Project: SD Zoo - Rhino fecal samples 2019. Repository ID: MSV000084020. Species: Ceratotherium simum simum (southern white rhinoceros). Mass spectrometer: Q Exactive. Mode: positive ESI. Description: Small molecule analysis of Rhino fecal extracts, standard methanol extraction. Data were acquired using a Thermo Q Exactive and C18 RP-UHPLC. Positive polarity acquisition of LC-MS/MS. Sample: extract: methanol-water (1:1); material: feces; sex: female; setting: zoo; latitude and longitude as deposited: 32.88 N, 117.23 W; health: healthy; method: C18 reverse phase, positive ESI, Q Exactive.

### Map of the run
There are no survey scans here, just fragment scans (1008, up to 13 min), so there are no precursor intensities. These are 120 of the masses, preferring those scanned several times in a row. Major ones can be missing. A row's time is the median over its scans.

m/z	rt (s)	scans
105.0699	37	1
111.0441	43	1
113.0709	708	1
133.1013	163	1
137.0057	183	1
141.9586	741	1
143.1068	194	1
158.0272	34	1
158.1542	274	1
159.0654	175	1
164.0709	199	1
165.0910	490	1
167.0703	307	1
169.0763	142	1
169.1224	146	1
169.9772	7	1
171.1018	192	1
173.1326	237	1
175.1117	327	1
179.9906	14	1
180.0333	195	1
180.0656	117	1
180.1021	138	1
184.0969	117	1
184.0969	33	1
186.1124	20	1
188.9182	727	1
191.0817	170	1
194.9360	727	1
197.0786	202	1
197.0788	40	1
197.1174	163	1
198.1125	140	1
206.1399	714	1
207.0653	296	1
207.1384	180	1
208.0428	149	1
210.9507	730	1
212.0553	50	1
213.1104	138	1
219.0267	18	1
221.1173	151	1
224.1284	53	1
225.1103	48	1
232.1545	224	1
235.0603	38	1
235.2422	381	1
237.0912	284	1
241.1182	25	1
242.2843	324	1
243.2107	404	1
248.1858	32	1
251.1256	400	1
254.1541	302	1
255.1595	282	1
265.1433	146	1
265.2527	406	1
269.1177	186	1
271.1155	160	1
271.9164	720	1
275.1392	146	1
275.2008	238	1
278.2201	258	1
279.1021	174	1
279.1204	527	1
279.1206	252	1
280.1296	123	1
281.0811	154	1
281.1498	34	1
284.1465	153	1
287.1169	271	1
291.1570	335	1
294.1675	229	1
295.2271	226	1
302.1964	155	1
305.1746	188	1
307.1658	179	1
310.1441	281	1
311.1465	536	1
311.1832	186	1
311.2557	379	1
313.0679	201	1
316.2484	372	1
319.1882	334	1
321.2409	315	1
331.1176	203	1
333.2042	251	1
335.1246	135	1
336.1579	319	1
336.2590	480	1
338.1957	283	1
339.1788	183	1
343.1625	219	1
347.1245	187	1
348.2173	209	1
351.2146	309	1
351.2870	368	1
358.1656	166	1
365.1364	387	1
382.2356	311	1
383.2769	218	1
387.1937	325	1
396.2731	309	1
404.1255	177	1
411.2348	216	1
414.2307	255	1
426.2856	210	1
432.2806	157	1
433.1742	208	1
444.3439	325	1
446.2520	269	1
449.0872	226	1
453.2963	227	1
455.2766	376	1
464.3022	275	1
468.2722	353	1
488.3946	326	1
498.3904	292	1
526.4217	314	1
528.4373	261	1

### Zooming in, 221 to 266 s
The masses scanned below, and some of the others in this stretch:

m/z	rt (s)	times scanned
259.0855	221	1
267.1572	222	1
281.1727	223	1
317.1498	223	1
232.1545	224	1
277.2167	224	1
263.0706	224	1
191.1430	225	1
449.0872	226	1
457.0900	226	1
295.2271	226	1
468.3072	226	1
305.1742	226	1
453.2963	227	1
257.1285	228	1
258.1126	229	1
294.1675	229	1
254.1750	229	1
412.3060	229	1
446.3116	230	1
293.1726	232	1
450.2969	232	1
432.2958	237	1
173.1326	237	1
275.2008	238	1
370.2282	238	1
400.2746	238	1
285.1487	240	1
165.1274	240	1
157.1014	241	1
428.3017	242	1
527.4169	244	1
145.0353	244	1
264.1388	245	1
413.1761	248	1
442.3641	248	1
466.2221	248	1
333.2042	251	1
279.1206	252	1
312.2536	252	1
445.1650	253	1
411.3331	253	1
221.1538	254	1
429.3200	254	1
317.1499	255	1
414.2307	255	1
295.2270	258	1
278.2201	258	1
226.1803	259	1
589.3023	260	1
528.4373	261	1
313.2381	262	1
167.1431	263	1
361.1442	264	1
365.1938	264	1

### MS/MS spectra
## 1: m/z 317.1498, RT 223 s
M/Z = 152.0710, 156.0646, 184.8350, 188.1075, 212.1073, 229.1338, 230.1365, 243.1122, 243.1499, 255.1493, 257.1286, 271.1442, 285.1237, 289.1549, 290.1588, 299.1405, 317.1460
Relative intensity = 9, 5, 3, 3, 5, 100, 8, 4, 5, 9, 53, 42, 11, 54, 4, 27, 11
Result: C17H21N2O4+; most likely C17H20N2O4 as [M+H]+. No structure assigned. (p = 0.85).
Candidates for C17H20N2O4 [M+H]+, with the chance of each:
0.11 CCC1=C(C)C(=O)NC1=Cc1[nH]c(C=O)c(CCC(=O)O)c1C (in silico)
0.05 CCC1=C(C)C(=Cc2[nH]c(C=O)c(CCC(=O)O)c2C)NC1=O (in silico)
0.84 something else
Peaks:
152.0710: C8H10NO2+
212.1073: C14H14NO+
229.1338: C14H17N2O+ (C3H4O3 lost)
243.1122: C14H15N2O2+ (C3H6O2 lost)
243.1499: C15H19N2O+ (C2H2O3 lost)
255.1493: C16H19N2O+ (CH2O3 lost)
257.1286: C15H17N2O2+ (C2H4O2 lost)
271.1442: C16H19N2O2+ (CH2O2 lost)
285.1237: C16H17N2O3+ (CH4O lost)
289.1549: C16H21N2O3+ (CO lost)

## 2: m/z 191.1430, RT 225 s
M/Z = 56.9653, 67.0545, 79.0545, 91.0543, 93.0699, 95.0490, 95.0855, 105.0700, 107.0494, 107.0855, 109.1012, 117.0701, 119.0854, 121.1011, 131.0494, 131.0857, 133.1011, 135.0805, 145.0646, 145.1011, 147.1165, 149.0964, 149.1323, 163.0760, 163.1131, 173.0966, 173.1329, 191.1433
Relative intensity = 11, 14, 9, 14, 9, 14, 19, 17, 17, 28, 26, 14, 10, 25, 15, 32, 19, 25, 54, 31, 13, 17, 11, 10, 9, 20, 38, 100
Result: Composition C13H19O+; not identified further. (p = 1.00).
Peaks:
67.0545: C5H7+
79.0545: C6H7+
91.0543: C7H7+
93.0699: C7H9+ (C6H10O lost)
95.0490: C6H7O+ (C7H12 lost)
95.0855: C7H11+ (C6H8O lost)
105.0700: C8H9+ (C5H10O lost)
107.0494: C7H7O+ (C6H12 lost)
107.0855: C8H11+ (C5H8O lost)
109.1012: C8H13+ (C5H6O lost)
117.0701: C9H9+ (C4H10O lost)
119.0854: C9H11+ (C4H8O lost)
121.1011: C9H13+ (C4H6O lost)
131.0857: C10H11+ (C3H8O lost)
133.1011: C10H13+ (C3H6O lost)
135.0805: C9H11O+ (C4H8 lost)
145.1011: C11H13+ (C2H6O lost)
147.1165: C11H15+ (C2H4O lost)
149.0964: C10H13O+ (C3H6 lost)
149.1323: C11H17+ (C2H2O lost)
173.1329: C13H17+ (H2O lost)
191.1433: precursor

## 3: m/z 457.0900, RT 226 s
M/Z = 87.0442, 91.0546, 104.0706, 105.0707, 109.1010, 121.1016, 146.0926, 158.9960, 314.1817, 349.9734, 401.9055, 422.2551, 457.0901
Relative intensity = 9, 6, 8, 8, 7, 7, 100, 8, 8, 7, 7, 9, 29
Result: Composition C24H18NaO8+; not identified further. Another ion of the same compound would help confirm this.

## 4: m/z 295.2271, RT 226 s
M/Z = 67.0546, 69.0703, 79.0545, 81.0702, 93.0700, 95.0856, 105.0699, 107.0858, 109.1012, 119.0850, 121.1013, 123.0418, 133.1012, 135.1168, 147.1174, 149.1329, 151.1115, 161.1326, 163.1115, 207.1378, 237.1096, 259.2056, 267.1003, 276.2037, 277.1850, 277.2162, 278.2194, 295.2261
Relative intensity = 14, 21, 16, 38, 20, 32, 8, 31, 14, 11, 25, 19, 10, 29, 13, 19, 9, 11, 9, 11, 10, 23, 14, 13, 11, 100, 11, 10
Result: Composition C18H31O3+; not identified further. (p = 1.00).
Peaks:
67.0546: C5H7+
69.0703: C5H9+
79.0545: C6H7+
81.0702: C6H9+
93.0700: C7H9+
95.0856: C7H11+
105.0699: C8H9+
107.0858: C8H11+
109.1012: C8H13+
119.0850: C9H11+
121.1013: C9H13+
133.1012: C10H13+
135.1168: C10H15+
147.1174: C11H15+
149.1329: C11H17+
151.1115: C10H15O+
161.1326: C12H17+
163.1115: C11H15O+
207.1378: C13H19O2+ (C5H12O lost)
259.2056: C18H27O+ (2 H2O lost)
277.2162: C18H29O2+ (H2O lost)
295.2261: precursor

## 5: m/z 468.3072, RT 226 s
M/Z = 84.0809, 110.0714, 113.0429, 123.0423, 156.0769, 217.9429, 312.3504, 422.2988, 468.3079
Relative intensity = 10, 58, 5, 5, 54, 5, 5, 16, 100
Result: C24H42N3O6+; most likely C24H41N3O6 as [M+H]+. No structure assigned. (p = 0.93).
Peaks:
84.0809: C5H10N+
110.0714: C5H8N3+
156.0769: C6H10N3O2+
468.3079: precursor

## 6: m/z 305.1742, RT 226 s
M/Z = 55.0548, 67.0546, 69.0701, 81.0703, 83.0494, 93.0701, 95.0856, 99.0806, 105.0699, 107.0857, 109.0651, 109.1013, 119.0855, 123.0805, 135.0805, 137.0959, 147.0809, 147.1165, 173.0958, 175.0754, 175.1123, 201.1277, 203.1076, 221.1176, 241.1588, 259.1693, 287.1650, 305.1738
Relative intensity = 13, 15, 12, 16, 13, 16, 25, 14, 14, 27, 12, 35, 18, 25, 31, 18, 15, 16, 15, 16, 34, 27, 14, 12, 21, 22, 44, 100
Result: Best ion formula, uncertain: C18H25O4+. (p = 0.89).
Peaks:
55.0548: C4H7+
67.0546: C5H7+
69.0701: C5H9+
81.0703: C6H9+
83.0494: C5H7O+
93.0701: C7H9+
95.0856: C7H11+
99.0806: C6H11O+
105.0699: C8H9+
107.0857: C8H11+
109.0651: C7H9O+
109.1013: C8H13+
119.0855: C9H11+
123.0805: C8H11O+
135.0805: C9H11O+
137.0959: C9H13O+
147.0809: C10H11O+
147.1165: C11H15+
173.0958: C12H13O+
175.0754: C11H11O2+
175.1123: C12H15O+
201.1277: C14H17O+
203.1076: C13H15O2+
221.1176: C13H17O3+ (C5H8O lost)
241.1588: C17H21O+ (CH2O2 + H2O lost)
259.1693: C17H23O2+ (CH2O2 lost)
287.1650: C18H23O3+ (H2O lost)
305.1738: precursor

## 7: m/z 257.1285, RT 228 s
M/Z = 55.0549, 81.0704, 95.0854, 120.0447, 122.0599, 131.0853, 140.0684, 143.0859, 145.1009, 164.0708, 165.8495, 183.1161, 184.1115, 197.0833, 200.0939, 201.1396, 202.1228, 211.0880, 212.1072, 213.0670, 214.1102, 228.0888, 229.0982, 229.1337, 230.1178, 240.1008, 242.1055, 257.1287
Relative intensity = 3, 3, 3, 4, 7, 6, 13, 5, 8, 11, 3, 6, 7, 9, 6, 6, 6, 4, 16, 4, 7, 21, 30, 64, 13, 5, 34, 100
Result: Composition C15H17N2O2+; not identified further. (p = 1.00).
Peaks:
55.0549: C4H7+
81.0704: C6H9+
95.0854: C7H11+
120.0447: C7H6NO+
122.0599: C7H8NO+
131.0853: C10H11+
143.0859: C11H11+
145.1009: C11H13+
164.0708: C9H10NO2+ (C6H7N lost)
183.1161: C14H15+ (CH2N2O2 lost)
184.1115: C13H14N+ (C2H3NO2 lost)
197.0833: C13H11NO+•
201.1396: C13H17N2+ (C2O2 lost)
202.1228: C13H16NO+ (C2HNO lost)
212.1072: C14H14NO+ (CH3NO lost)
213.0670: C12H9N2O2+ (C3H8 lost)
214.1102: C13H14N2O+•
228.0888: C13H12N2O2+•
229.0982: C13H13N2O2+ (C2H4 lost)
229.1337: C14H17N2O+ (CO lost)
230.1178: C14H16NO2+ (HCN lost)
242.1055: C14H14N2O2+•
257.1287: precursor

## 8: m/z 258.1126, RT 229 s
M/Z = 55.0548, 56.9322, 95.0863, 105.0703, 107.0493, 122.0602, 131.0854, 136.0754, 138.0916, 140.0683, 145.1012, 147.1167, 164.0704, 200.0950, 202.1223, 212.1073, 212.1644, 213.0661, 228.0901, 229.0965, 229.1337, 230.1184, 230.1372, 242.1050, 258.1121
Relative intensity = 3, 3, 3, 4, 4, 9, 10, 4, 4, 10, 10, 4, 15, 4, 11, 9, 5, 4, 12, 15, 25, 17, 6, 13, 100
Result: Best ion formula, uncertain: C15H16NO3+. (p = 0.78).
Candidates for C15H15NO3 [M+H]+, with the chance of each:
0.13 3-(3-formyl-2,5-dimethylpyrrol-1-yl)-4-methylbenzoic acid, Cc1ccc(C(=O)O)cc1-n1c(C)cc(C=O)c1C
0.05 COc1cc2c3c(c1)C(C)=CC(C)(C)N3C(=O)C2=O
0.82 something else
Peaks:
55.0548: C4H7+
95.0863: C7H11+
105.0703: C8H9+
107.0493: C7H7O+
122.0602: C7H8NO+
131.0854: C10H11+
136.0754: C8H10NO+
138.0916: C8H12NO+
145.1012: C11H13+
164.0704: C9H10NO2+ (C6H6O lost)
202.1223: C13H16NO+ (C2O2 lost)
212.1073: C14H14NO+ (CH2O2 lost)
230.1184: C14H16NO2+ (CO lost)
258.1121: precursor

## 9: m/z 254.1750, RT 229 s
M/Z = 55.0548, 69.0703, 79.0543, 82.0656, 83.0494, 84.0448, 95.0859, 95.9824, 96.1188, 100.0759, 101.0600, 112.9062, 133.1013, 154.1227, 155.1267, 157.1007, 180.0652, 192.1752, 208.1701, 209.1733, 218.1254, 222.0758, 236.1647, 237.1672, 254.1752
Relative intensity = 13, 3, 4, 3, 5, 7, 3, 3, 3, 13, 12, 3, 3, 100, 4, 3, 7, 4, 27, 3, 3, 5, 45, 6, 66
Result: C14H24NO3+; most likely C14H23NO3 as [M+H]+. No structure assigned. (p = 0.82).
Peaks:
55.0548: C4H7+
83.0494: C5H7O+
84.0448: C4H6NO+
100.0759: C5H10NO+
101.0600: C5H9O2+
154.1227: C9H16NO+
192.1752: C13H22N+ (CH2O3 lost)
208.1701: C13H22NO+ (CH2O2 lost)
236.1647: C14H22NO2+ (H2O lost)
254.1752: precursor

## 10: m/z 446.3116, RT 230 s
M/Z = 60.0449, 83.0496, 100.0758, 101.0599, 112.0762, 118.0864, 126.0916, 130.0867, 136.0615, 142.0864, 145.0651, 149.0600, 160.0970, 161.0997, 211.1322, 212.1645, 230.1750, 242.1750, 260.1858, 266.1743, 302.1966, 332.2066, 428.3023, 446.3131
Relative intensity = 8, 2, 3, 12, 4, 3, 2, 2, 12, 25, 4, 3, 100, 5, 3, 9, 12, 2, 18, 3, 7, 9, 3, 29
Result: Best ion formula, uncertain: C23H44NO7+. (p = 0.54).
Candidates for C23H43NO7 [M+H]+, with the chance of each:
0.33 CCC1CCC(C)C(OC2C(C)CC(C)C(OC3OCC(C)(O)C(NC)C3O)C2O)O1
0.67 something else
Peaks:
60.0449: C2H6NO+
101.0599: C5H9O2+
136.0615: C4H10NO4+
142.0864: C7H12NO2+
160.0970: C7H14NO3+
212.1645: C12H22NO2+
230.1750: C12H24NO3+
260.1858: C13H26NO4+
302.1966: C15H28NO5+
332.2066: C16H30NO6+
446.3131: precursor

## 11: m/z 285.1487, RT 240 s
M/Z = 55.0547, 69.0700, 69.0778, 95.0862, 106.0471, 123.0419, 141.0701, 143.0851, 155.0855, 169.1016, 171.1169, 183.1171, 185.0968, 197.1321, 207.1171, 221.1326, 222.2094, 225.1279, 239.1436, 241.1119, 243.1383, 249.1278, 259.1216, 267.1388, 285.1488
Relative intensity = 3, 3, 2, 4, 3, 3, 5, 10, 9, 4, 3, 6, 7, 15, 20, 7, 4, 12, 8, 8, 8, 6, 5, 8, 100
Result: Composition C18H21O3+; not identified further. (p = 0.99).
Peaks:
55.0547: C4H7+
69.0700: C5H9+
95.0862: C7H11+
141.0701: C11H9+
143.0851: C11H11+
155.0855: C12H11+
169.1016: C13H13+
171.1169: C13H15+
183.1171: C14H15+
185.0968: C13H13O+
197.1321: C15H17+ (C3H4O3 lost)
207.1171: C16H15+ (C2H6O3 lost)
221.1326: C17H17+ (CH2O2 + H2O lost)
225.1279: C16H17O+ (C2H4O2 lost)
239.1436: C17H19O+ (CH2O2 lost)
243.1383: C16H19O2+ (C2H2O lost)
249.1278: C18H17O+ (2 H2O lost)
267.1388: C18H19O2+ (H2O lost)
285.1488: precursor

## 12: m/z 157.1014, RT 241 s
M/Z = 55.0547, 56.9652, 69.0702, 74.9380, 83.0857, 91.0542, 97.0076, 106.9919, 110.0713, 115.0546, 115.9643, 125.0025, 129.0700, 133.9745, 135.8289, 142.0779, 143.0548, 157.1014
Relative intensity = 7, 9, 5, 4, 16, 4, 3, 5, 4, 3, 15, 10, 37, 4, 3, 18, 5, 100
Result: Composition C12H13+; not identified further. This scan alone may not settle the call.

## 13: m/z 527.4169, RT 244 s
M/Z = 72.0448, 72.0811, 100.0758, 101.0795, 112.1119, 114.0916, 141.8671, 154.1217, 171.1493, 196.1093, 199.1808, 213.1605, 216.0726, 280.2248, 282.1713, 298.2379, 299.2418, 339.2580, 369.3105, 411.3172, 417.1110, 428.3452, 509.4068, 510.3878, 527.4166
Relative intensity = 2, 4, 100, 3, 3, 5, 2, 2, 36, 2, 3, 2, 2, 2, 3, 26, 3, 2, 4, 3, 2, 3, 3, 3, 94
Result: Formula C28H54N4O5 ([M+H]+), rings plus double bonds: 4. No structure assigned.
Peaks:
72.0811: C4H10N+
100.0758: C5H10NO+
114.0916: C6H12NO+
171.1493: C9H19N2O+
298.2379: C17H32NO3+
369.3105: C21H41N2O3+
527.4166: precursor

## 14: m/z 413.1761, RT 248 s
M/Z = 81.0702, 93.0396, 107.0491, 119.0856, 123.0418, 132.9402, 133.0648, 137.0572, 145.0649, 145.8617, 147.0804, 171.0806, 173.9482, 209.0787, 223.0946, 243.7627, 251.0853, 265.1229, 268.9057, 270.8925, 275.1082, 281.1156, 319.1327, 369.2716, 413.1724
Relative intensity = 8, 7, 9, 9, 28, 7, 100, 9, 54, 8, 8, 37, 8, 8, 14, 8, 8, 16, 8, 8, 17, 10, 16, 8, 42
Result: Small ions: 119.0856 C9H11+, 107.0491 C7H7O+, 81.0702 C6H9+.

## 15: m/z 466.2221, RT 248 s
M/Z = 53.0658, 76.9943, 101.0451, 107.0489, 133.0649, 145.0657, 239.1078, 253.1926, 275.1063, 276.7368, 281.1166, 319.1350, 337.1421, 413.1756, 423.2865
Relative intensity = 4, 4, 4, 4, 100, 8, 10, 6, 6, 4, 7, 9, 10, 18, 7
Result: C27H32NO6+; most likely C27H28O6 as [M+NH4]+. No structure assigned. (p = 0.96).
Peaks:
107.0489: C7H7O+
133.0649: C9H9O+
145.0657: C10H9O+
239.1078: C16H15O2+
275.1063: C19H15O2+
281.1166: C18H17O3+
413.1756: C27H25O4+ (2 H2O + NH3 lost)

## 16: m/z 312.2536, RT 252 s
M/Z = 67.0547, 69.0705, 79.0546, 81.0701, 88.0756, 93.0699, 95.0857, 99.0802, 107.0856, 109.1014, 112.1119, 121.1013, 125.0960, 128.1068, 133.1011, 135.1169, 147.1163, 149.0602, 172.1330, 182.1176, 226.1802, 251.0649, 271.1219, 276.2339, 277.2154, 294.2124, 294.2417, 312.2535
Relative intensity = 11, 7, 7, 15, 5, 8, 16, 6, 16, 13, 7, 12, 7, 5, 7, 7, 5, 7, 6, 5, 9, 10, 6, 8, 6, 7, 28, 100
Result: Composition C18H34NO3+; not identified further. (p = 0.99).
Peaks:
67.0547: C5H7+
69.0705: C5H9+
79.0546: C6H7+
81.0701: C6H9+
93.0699: C7H9+
95.0857: C7H11+
99.0802: C6H11O+
107.0856: C8H11+
109.1014: C8H13+
121.1013: C9H13+
125.0960: C8H13O+
133.1011: C10H13+
135.1169: C10H15+
147.1163: C11H15+
149.0602: C9H9O2+
172.1330: C9H18NO2+
182.1176: C10H16NO2+
226.1802: C13H24NO2+ (C5H10O lost)
312.2535: precursor

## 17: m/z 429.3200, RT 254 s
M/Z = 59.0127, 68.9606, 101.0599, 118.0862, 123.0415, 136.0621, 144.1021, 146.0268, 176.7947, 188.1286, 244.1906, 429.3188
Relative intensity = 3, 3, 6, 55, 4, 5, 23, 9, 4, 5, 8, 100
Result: Small ions: 144.1021 C7H14NO2+, 136.0621 C5H6N5+, 118.0862 C5H12NO2+, 101.0599 C5H9O2+, 59.0127 C2H3O2+.

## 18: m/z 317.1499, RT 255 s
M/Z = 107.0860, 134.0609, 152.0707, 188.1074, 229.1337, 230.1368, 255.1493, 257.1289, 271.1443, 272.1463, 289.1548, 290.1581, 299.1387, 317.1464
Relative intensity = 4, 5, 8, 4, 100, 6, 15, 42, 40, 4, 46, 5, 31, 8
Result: C17H21N2O4+; most likely C17H20N2O4 as [M+H]+. No structure assigned. (p = 0.86).
Candidates for C17H20N2O4 [M+H]+, with the chance of each:
0.11 CCC1=C(C)C(=O)NC1=Cc1[nH]c(C=O)c(CCC(=O)O)c1C (in silico)
0.05 CCC1=C(C)C(=Cc2[nH]c(C=O)c(CCC(=O)O)c2C)NC1=O (in silico)
0.84 something else
Peaks:
107.0860: C8H11+
134.0609: C8H8NO+
152.0707: C8H10NO2+
229.1337: C14H17N2O+ (C3H4O3 lost)
255.1493: C16H19N2O+ (CH2O3 lost)
257.1289: C15H17N2O2+ (C2H4O2 lost)
271.1443: C16H19N2O2+ (CH2O2 lost)
289.1548: C16H21N2O3+ (CO lost)
299.1387: C17H19N2O3+ (H2O lost)
317.1464: precursor

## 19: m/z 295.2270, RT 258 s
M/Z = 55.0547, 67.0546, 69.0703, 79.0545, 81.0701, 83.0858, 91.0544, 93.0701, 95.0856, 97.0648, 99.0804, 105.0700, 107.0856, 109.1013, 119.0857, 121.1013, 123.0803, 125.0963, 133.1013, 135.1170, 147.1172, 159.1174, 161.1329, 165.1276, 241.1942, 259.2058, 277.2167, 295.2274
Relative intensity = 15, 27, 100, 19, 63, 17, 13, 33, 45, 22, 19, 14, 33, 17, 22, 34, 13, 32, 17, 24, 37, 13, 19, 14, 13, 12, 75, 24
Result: Composition C18H31O3+; not identified further. (p = 1.00).
Peaks:
55.0547: C4H7+
67.0546: C5H7+
69.0703: C5H9+
79.0545: C6H7+
81.0701: C6H9+
83.0858: C6H11+
91.0544: C7H7+
93.0701: C7H9+
95.0856: C7H11+
97.0648: C6H9O+
99.0804: C6H11O+
105.0700: C8H9+
107.0856: C8H11+
109.1013: C8H13+
119.0857: C9H11+
121.1013: C9H13+
123.0803: C8H11O+
125.0963: C8H13O+
133.1013: C10H13+
135.1170: C10H15+
147.1172: C11H15+
159.1174: C12H15+
161.1329: C12H17+
165.1276: C11H17O+
259.2058: C18H27O+ (2 H2O lost)
277.2167: C18H29O2+ (H2O lost)
295.2274: precursor

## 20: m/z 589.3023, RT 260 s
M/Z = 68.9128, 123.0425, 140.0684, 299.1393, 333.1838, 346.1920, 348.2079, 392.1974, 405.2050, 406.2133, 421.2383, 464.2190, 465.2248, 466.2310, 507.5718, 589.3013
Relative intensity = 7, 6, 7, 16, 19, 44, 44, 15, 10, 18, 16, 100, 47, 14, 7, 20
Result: C33H41N4O6+; most likely C33H40N4O6 as [M+H]+. No structure assigned. (p = 0.83).
Candidates for C33H40N4O6 [M+H]+, with the chance of each:
0.10 CC=C1C(=CC2=NC(=Cc3[nH]c(CC4NC(=O)C(CC)=C4C)c(C)c3CCC(=O)O)C(CCC(=O)O)=C2C)NC(=O)C1C (in silico)
0.90 something else
Peaks:
299.1393: C17H19N2O3+
333.1838: C21H23N3O+•
346.1920: C22H24N3O+
348.2079: C22H26N3O+
392.1974: C23H26N3O3+
405.2050: C24H27N3O3+•
406.2133: C24H28N3O3+
464.2190: C26H30N3O5+
589.3013: precursor

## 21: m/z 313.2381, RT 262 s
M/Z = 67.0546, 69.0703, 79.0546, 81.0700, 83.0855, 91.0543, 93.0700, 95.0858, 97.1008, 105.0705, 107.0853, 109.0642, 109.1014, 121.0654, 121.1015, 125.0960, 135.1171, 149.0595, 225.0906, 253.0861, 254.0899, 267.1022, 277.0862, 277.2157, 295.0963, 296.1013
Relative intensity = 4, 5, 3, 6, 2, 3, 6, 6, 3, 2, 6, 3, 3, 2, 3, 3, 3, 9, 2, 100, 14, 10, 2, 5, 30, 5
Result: Composition C18H33O4+; not identified further. Much of the strong signal is not assigned to this ion.

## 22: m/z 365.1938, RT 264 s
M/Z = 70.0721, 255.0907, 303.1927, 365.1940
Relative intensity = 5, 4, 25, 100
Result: Composition C18H30NaO6+; not identified further. (p = 0.92).
Peaks:
303.1927: C17H28NaO3+ (CH2O3 lost)
365.1940: precursor

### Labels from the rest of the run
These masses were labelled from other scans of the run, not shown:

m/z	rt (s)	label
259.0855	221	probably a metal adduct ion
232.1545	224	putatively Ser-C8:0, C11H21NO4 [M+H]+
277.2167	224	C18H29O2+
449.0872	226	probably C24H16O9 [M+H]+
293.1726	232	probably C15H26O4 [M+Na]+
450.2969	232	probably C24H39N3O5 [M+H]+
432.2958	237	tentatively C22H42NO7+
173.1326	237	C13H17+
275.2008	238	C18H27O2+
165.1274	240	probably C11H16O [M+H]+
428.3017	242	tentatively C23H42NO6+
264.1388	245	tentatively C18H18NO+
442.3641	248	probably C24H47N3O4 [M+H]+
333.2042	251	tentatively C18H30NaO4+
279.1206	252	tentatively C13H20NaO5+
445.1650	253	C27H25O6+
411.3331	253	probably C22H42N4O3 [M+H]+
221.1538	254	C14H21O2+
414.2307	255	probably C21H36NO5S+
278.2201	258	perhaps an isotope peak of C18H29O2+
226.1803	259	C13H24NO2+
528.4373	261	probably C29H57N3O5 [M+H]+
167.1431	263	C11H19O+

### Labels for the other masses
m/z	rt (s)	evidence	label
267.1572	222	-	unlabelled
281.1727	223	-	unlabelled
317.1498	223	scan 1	probably C17H20N2O4 [M+H]+
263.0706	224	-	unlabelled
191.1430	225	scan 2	C13H19O+
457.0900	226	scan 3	probably C24H18NaO8+
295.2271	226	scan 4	C18H31O3+
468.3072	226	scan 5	probably C24H41N3O6 [M+H]+
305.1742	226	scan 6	tentatively C18H25O4+
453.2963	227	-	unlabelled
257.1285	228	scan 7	C15H17N2O2+
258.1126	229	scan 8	tentatively C15H16NO3+
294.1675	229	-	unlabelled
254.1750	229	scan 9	probably C14H23NO3 [M+H]+
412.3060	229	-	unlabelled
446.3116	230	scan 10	tentatively C23H44NO7+
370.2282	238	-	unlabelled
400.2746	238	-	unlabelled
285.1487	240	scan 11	C18H21O3+
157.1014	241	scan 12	probably C12H13+
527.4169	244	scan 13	probably C28H54N4O5 [M+H]+
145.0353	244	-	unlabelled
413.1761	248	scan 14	unlabelled
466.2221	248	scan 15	probably C27H28O6 [M+NH4]+
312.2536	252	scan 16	C18H34NO3+
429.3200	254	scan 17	unlabelled
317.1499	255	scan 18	probably C17H20N2O4 [M+H]+
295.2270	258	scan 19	C18H31O3+
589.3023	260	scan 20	probably C33H40N4O6 [M+H]+
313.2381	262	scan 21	probably C18H33O4+ (the spectrum may be mixed)
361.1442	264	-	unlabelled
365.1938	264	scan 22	C18H30NaO6+